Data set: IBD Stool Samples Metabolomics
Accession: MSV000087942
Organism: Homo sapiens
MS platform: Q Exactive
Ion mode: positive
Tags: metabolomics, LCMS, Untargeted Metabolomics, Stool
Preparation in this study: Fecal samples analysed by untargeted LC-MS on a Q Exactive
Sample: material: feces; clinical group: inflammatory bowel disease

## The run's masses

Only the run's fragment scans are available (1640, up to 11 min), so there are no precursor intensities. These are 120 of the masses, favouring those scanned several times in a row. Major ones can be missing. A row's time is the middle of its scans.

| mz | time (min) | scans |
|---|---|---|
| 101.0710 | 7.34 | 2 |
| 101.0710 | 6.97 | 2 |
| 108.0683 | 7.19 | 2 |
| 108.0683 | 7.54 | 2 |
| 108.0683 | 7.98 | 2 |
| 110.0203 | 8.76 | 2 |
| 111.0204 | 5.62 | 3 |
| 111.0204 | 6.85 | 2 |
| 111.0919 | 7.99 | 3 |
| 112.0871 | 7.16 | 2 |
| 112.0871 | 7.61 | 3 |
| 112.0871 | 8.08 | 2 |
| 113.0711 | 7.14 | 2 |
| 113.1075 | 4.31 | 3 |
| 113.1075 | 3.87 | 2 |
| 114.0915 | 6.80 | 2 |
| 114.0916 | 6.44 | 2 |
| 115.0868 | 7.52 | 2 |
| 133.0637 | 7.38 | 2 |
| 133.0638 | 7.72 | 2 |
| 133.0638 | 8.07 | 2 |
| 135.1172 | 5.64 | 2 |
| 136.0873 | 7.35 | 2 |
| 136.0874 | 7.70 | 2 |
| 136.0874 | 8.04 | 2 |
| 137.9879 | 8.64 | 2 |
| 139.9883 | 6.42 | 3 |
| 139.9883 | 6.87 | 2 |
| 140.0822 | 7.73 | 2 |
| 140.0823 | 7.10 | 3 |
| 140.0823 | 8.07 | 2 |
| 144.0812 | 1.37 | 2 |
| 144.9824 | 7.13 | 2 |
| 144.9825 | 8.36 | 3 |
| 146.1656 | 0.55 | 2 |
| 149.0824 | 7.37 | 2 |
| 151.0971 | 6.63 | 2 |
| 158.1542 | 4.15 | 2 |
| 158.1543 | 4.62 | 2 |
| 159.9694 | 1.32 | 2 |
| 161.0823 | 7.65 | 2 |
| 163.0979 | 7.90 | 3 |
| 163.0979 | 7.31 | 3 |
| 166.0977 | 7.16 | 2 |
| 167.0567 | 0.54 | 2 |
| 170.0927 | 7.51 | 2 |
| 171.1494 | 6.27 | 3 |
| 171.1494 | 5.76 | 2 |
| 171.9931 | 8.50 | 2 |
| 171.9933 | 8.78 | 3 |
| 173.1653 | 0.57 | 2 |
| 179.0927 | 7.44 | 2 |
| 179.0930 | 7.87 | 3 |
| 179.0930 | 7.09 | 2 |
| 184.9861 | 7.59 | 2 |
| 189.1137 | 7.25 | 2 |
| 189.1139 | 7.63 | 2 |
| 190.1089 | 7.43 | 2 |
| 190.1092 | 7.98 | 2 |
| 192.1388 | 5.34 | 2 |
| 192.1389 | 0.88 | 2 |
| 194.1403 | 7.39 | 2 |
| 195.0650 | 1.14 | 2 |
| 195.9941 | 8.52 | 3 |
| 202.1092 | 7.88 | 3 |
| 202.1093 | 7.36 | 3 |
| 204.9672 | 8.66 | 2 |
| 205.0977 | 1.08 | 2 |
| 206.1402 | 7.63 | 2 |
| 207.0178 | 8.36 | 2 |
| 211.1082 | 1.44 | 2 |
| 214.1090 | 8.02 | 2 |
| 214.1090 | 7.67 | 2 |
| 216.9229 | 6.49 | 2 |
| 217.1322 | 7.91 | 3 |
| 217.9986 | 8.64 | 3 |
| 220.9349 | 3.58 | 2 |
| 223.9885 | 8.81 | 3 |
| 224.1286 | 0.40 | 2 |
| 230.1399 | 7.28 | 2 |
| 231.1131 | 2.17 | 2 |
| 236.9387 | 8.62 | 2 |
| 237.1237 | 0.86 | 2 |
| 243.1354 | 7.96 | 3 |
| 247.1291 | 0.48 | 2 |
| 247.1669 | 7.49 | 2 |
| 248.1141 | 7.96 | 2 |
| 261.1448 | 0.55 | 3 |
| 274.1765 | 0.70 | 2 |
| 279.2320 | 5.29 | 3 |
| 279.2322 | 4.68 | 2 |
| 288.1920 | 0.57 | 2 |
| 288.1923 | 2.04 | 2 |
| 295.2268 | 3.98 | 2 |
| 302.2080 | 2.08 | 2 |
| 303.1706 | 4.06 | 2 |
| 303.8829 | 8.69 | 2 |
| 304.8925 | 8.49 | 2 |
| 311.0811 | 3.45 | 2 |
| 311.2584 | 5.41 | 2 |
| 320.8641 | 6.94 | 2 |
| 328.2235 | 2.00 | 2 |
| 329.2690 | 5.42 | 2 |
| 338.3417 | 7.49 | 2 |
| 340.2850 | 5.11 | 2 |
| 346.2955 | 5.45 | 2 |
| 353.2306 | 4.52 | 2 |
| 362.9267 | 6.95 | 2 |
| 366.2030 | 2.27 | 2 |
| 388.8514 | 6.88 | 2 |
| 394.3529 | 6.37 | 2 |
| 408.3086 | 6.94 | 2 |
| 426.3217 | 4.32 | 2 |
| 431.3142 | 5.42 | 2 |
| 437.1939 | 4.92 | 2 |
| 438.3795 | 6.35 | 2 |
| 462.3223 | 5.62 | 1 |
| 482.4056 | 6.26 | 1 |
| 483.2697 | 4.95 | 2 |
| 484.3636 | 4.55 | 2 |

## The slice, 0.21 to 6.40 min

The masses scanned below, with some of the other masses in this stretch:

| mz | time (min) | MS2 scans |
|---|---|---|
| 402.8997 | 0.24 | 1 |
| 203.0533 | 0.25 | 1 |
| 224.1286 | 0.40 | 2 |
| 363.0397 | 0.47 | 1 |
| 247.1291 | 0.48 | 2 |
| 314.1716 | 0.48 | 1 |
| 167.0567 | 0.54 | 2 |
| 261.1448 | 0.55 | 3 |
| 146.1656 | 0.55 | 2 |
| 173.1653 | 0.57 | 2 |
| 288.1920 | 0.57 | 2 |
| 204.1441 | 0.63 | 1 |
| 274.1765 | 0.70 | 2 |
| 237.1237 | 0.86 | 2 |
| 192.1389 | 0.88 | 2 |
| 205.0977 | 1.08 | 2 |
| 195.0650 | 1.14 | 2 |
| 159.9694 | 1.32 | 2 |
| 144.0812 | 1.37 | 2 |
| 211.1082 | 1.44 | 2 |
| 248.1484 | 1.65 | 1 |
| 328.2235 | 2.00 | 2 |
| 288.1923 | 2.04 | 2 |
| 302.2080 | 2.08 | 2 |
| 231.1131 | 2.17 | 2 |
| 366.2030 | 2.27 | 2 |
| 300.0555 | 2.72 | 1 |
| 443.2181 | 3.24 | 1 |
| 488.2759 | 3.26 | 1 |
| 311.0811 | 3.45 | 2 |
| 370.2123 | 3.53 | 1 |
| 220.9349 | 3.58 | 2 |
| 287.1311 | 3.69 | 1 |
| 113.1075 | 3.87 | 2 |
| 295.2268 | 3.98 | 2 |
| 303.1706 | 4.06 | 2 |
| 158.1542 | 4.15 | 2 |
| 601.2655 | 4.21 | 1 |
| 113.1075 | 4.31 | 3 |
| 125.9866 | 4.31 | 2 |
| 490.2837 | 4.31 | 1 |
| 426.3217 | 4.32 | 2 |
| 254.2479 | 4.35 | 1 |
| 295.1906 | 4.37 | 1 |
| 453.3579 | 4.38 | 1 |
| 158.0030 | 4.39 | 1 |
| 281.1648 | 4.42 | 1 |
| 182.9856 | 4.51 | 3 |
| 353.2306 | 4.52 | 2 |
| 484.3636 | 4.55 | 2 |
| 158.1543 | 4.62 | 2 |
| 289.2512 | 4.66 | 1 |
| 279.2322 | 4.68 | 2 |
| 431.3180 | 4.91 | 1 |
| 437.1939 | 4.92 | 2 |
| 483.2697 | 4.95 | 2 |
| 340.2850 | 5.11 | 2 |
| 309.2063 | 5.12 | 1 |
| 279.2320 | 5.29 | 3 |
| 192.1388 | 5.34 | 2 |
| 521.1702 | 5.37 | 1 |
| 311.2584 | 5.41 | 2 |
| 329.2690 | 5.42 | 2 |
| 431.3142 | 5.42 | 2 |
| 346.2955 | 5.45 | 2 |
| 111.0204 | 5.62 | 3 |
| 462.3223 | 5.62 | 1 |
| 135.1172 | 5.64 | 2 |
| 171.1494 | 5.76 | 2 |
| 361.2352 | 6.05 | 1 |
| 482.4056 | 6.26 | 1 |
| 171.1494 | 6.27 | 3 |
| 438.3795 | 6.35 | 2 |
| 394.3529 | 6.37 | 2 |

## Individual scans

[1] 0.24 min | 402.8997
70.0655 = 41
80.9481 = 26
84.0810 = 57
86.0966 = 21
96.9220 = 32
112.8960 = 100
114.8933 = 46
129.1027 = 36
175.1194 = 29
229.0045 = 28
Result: Fragments with one fitting formula: 129.1027 C6H13N2O+, 86.0966 C5H12N+, 84.0810 C5H10N+, 70.0655 C4H8N+. Commonly read as 86.0966 (leucine or isoleucine immonium), 84.0810 (lysine or pipecolate immonium), 70.0655 (proline immonium), though other structures fit.

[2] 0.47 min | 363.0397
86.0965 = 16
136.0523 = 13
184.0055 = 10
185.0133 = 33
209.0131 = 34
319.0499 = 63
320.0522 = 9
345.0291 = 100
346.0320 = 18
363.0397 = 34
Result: Mass differences fit H2O to 345.0291, CO2 to 319.0499. Fragments with one fitting formula: 86.0965 C5H12N+. Commonly read as 86.0965 (leucine or isoleucine immonium), though other structures fit. Ranked ion formulas (unconfirmed): C14H11N4O6S+, score 0.39.

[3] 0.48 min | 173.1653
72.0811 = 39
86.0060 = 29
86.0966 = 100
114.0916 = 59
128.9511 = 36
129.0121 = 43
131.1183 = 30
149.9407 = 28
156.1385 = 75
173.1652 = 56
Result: Ion C9H21N2O+, likely [M+H]+ of C9H20N2O; structure open. (p = 0.90). Likely class: Carboximidic acids and derivatives.
Peak formulas, by exact mass:
  173.1652 precursor
  156.1385 C9H18NO+ (NH3 lost)
  131.1183 C6H15N2O+ (C3H6 lost)
  114.0916 C6H12NO+ (C3H9N lost)
  86.0966 C5H12N+ (C4H9NO lost)
  72.0811 C4H10N+

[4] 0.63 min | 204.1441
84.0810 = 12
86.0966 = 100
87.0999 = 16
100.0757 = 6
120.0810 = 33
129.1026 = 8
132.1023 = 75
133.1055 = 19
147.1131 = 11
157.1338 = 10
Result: Fragments with one fitting formula: 147.1131 C6H15N2O2+, 129.1026 C6H13N2O+.

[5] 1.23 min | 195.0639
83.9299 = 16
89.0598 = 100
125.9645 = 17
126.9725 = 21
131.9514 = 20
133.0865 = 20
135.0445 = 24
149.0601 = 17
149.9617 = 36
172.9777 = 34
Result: Fragments with one fitting formula: 89.0598 C4H9O2+. Commonly read as 89.0598 (polyethylene glycol unit), though other structures fit.

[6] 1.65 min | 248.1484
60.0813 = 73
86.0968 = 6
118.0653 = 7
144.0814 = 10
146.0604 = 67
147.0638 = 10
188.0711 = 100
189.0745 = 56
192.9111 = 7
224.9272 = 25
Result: Mass differences fit C3H9N to 189.0745. Fragments with one fitting formula: 144.0814 C10H10N+, 118.0653 C8H8N+, 86.0968 C5H12N+, 60.0813 C3H10N+.

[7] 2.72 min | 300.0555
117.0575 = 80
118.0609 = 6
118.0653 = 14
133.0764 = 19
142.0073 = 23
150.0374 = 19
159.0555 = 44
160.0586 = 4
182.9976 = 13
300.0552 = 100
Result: Fragments with one fitting formula: 118.0653 C8H8N+.

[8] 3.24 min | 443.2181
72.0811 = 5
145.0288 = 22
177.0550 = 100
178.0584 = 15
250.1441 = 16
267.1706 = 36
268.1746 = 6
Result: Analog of Diferuloyl putrescine (COc1cc(C=CC(=O)NCCCCNC(=O)C=Cc2ccc(O)c(OC)c2)ccc1O); mass difference +2.0157, +H2. Likely C24H30N2O6, observed as [M+H]+. Most simply two more hydrogens (a reduced form), position undetermined. The formula is firmer than the structure.
Peak formulas, by exact mass:
  267.1706 C14H23N2O3+
  250.1441 C14H20NO3+
  177.0550 C10H9O3+
  145.0288 C9H5O2+

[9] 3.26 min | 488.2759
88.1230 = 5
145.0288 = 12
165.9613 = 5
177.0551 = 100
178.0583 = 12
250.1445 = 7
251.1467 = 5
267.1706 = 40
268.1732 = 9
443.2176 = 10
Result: Phe-C4:0, CCCC(=O)NC(Cc1ccccc1)C(=O)O or a close isomer (C13H17NO3, [2M+NH4]+). (p = 0.92). Likely class: Carboxylic acids and derivatives. Another ion of the same compound would help confirm this.
Peak formulas, by exact mass:
  443.2176 C24H31N2O6+ (C2H7N lost)
  267.1706 C14H23N2O3+
  250.1445 C14H20NO3+
  177.0551 C10H9O3+
  145.0288 C9H5O2+

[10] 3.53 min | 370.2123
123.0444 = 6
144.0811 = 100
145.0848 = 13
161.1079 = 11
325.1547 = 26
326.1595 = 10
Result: Tentative composition C21H28N3O3+. (p = 0.65).
Peak formulas, by exact mass:
  325.1547 C19H21N2O3+ (C2H7N lost)
  161.1079 C10H13N2+
  144.0811 C10H10N+
  123.0444 C7H7O2+

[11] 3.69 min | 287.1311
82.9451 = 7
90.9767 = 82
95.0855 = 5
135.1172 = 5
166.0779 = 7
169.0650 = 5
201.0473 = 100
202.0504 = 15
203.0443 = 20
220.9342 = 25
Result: C17H19ClN2, seen as [M+H]+; assigned to 1-[(4-Chlorophenyl)phenylmethyl]piperazine, Clc1ccc(C(c2ccccc2)N2CCNCC2)cc1. Some main peaks are unassigned, so the spectrum may be mixed.

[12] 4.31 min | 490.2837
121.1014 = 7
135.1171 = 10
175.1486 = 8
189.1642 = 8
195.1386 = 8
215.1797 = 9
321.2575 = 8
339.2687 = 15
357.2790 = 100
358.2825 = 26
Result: The ion is C24H44NO7S+.

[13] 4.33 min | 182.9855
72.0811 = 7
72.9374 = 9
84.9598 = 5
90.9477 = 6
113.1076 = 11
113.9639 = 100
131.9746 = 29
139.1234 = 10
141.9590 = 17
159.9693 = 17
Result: Likely inorganic or metal-containing ion. (p = 0.80)

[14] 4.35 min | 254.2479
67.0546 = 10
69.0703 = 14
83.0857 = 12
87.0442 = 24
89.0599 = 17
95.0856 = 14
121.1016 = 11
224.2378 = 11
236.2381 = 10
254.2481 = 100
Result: The ion is C16H32NO+. (p = 0.99).
Peak formulas, by exact mass:
  254.2481 precursor
  236.2381 C16H30N+ (H2O lost)
  224.2378 C15H30N+ (CH2O lost)
  121.1016 C9H13+
  95.0856 C7H11+
  83.0857 C6H11+
  69.0703 C5H9+
  67.0546 C5H7+

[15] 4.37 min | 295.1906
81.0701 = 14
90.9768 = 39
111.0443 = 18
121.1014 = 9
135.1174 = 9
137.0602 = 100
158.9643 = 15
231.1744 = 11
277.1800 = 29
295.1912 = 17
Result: Ion C17H27O4+, likely [M+H]+ of C17H26O4; structure open. (p = 0.81).
Peak formulas, by exact mass:
  295.1912 precursor
  277.1800 C17H25O3+ (H2O lost)
  231.1744 C16H23O+ (CH2O2 + H2O lost)
  137.0602 C8H9O2+
  135.1174 C10H15+
  121.1014 C9H13+
  111.0443 C6H7O2+
  81.0701 C6H9+

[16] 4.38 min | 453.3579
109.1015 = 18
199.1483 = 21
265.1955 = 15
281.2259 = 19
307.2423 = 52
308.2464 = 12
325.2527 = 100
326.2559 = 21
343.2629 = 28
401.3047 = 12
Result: The ion is C27H49O5+. Some main peaks are unassigned, so the spectrum may be mixed.

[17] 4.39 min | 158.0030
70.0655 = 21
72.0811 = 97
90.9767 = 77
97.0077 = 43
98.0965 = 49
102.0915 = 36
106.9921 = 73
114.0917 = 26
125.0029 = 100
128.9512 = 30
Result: Unknown.

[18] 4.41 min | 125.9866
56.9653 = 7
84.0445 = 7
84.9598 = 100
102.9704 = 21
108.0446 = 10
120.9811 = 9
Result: Reads as calcium adduct ion (CaC3H4NO2+). (p = 0.65)

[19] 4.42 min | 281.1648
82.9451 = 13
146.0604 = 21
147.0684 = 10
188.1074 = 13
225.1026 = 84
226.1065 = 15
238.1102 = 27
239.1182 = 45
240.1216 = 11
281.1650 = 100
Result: Tentative composition C18H21N2O+. (p = 0.73).
Peak formulas, by exact mass:
  281.1650 precursor
  239.1182 C15H15N2O+ (C3H6 lost)
  238.1102 C15H14N2O+•
  225.1026 C14H13N2O+ (C4H8 lost)
  188.1074 C12H14NO+ (C6H7N lost)
  147.0684 C9H9NO+•
  146.0604 C9H8NO+

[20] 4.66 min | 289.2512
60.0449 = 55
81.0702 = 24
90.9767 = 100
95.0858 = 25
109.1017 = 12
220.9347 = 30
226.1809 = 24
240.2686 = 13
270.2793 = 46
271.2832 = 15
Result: Fragments with one fitting formula: 109.1017 C8H13+, 95.0858 C7H11+, 81.0702 C6H9+, 60.0449 C2H6NO+.

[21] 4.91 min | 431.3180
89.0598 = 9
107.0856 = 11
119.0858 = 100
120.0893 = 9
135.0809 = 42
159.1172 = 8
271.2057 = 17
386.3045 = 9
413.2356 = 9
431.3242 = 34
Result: Fragments with one fitting formula: 159.1172 C12H15+, 135.0809 C9H11O+, 119.0858 C9H11+, 107.0856 C8H11+, 89.0598 C4H9O2+.

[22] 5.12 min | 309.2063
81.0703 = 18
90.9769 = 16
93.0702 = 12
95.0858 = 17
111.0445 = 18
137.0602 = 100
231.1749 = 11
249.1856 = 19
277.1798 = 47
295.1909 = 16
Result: Ion C18H29O4+, likely [M+H]+ of C18H28O4; structure open. (p = 0.76).
Peak formulas, by exact mass:
  295.1909 C17H27O4+ (CH2 lost)
  277.1798 C17H25O3+ (CH4O lost)
  249.1856 C16H25O2+ (C2H4O2 lost)
  231.1749 C16H23O+ (C2H6O3 lost)
  137.0602 C8H9O2+
  111.0445 C6H7O2+
  95.0858 C7H11+
  93.0702 C7H9+
  81.0703 C6H9+

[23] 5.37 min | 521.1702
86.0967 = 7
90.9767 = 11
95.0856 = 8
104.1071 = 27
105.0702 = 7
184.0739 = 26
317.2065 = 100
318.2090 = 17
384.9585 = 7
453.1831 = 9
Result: Fragments with one fitting formula: 105.0702 C8H9+, 104.1071 C5H14NO+, 95.0856 C7H11+, 86.0967 C5H12N+. Commonly read as 104.1071 (choline), though other structures fit.

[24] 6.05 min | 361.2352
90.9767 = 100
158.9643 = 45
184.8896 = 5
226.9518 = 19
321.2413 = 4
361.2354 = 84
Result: The ion is C20H34NaO4+. Another ion of the same compound would help confirm this. Some main peaks are unassigned, so the spectrum may be mixed.

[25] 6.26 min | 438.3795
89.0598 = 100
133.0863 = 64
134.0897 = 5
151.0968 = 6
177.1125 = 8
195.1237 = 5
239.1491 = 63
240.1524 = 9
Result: Ion C23H52NO6+, likely [M+NH4]+ of C23H48O6; structure open. (p = 0.90). Likely class: Organooxygen compounds.
Peak formulas, by exact mass:
  239.1491 C10H23O6+
  195.1237 C8H19O5+
  151.0968 C6H15O4+
Chance of each structure for C23H48O6 [M+NH4]+:
  2-[2-[2-[2-(2-tridecoxyethoxy)ethoxy]ethoxy]ethoxy]ethanol, CCCCCCCCCCCCCOCCOCCOCCOCCOCCO, p=13%
  CCCCCCCCCCCC(C)OCCOCCOCCOCCOCCO (in silico), p=8%
  CCCCCCCC(CCCCC)OCCOCCOCCOCCOCCO, p=3%
  not listed, p=76%

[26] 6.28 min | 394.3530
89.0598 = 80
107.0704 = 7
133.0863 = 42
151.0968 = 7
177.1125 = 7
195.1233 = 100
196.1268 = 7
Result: Ion C21H48NO5+, likely [M+NH4]+ of C21H44O5; structure open. (p = 0.98). Likely class: Organooxygen compounds.
Peak formulas, by exact mass:
  195.1233 C8H19O5+
  151.0968 C6H15O4+
  107.0704 C4H11O3+
Chance of each structure for C21H44O5 [M+NH4]+:
  2-[2-[2-(2-tridecoxyethoxy)ethoxy]ethoxy]ethanol, CCCCCCCCCCCCCOCCOCCOCCOCCO, p=13%
  2-[2-[2-(2-tridecan-7-yloxyethoxy)ethoxy]ethoxy]ethanol, CCCCCCC(CCCCCC)OCCOCCOCCOCCO, p=6%
  CCCCCCCCCCCC(C)OCCOCCOCCOCCO (in silico), p=4%
  not listed, p=77%

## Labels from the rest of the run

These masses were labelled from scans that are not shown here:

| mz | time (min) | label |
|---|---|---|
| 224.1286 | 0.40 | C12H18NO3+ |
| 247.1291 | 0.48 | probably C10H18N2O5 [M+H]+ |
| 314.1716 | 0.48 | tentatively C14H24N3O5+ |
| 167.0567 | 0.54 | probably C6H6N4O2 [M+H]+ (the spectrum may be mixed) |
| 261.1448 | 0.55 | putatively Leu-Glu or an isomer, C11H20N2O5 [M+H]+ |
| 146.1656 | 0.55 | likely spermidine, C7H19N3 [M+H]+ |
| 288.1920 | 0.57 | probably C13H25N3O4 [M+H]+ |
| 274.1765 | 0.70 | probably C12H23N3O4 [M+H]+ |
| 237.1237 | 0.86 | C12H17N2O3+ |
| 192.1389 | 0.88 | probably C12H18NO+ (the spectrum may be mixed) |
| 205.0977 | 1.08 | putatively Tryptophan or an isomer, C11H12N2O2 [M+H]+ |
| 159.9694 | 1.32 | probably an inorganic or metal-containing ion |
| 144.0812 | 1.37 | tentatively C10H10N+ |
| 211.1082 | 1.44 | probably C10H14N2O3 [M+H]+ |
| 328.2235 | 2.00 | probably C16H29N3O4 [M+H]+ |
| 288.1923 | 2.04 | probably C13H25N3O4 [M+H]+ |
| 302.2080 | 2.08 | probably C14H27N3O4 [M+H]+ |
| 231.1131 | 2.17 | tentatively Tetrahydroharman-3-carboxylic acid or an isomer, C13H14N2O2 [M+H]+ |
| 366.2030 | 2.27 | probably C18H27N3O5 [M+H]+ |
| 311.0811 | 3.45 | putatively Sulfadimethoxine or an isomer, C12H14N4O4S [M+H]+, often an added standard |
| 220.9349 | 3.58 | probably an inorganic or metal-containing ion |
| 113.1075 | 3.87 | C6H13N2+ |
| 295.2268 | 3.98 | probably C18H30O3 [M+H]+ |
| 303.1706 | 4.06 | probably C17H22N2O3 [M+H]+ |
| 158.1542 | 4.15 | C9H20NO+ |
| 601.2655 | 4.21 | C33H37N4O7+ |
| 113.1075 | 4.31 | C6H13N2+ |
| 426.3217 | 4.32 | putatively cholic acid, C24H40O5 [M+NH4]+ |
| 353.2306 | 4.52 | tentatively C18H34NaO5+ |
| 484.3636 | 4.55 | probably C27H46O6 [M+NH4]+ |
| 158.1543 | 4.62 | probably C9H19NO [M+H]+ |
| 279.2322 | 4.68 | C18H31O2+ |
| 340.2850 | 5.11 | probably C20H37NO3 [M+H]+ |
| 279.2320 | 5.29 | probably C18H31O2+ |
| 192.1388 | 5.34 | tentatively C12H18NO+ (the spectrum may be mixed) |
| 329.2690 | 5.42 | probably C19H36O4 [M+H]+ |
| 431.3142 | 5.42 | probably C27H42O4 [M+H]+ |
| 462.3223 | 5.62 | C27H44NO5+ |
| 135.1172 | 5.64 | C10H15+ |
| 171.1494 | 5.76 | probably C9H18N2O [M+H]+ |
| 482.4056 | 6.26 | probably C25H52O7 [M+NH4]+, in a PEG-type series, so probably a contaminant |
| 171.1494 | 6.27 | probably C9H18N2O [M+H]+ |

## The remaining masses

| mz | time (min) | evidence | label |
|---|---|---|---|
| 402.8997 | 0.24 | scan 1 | unknown |
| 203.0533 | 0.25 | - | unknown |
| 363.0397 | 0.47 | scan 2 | unknown |
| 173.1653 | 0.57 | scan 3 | probably C9H20N2O [M+H]+ |
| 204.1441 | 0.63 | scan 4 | unknown |
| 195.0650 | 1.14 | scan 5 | unknown |
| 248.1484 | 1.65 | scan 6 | unknown |
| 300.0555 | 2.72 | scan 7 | unknown |
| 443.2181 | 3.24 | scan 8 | probably C24H30N2O6 [M+H]+ |
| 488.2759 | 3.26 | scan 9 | likely Phe-C4:0 or an isomer, C13H17NO3 [2M+NH4]+ |
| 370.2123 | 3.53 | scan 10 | tentatively C21H28N3O3+ |
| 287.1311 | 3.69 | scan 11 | likely 1-[(4-Chlorophenyl)phenylmethyl]piperazine, C17H19ClN2 [M+H]+ (the spectrum may be mixed) |
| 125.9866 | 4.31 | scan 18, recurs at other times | probably a calcium adduct ion (perhaps background, or a peak's tail) |
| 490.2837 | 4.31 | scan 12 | probably C24H44NO7S+ |
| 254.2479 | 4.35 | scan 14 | C16H32NO+ |
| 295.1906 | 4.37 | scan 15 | probably C17H26O4 [M+H]+ |
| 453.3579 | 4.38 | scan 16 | probably C27H49O5+ (the spectrum may be mixed) |
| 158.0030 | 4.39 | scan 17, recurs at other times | unknown (perhaps background, or a peak's tail) |
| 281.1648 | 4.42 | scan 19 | tentatively C18H21N2O+ |
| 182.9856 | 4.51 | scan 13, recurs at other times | probably an inorganic or metal-containing ion (perhaps background, or a peak's tail) |
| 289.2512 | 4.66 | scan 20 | unknown |
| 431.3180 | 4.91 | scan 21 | unknown |
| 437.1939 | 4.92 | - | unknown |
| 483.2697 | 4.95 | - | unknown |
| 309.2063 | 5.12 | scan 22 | probably C18H28O4 [M+H]+ |
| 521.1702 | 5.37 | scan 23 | unknown |
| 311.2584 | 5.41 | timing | probably [M+H-H2O]+ of the molecule that gives 329.2690 (C19H36O4) |
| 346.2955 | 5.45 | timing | probably [M+NH4]+ of the molecule that gives 329.2690 (C19H36O4) |
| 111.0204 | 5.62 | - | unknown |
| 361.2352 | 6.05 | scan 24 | probably C20H34NaO4+ (the spectrum may be mixed) |
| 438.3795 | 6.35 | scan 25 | probably C23H48O6 [M+NH4]+, in a PEG-type series, so probably a contaminant |
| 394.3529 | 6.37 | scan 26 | probably C21H44O5 [M+NH4]+, in a PEG-type series, so probably a contaminant |

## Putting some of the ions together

- At 5.42 min, 3 masses probably come from one molecule, C19H36O4: 329.2690 [M+H]+, 346.2955 [M+NH4]+ and 311.2584 [M+H-H2O]+.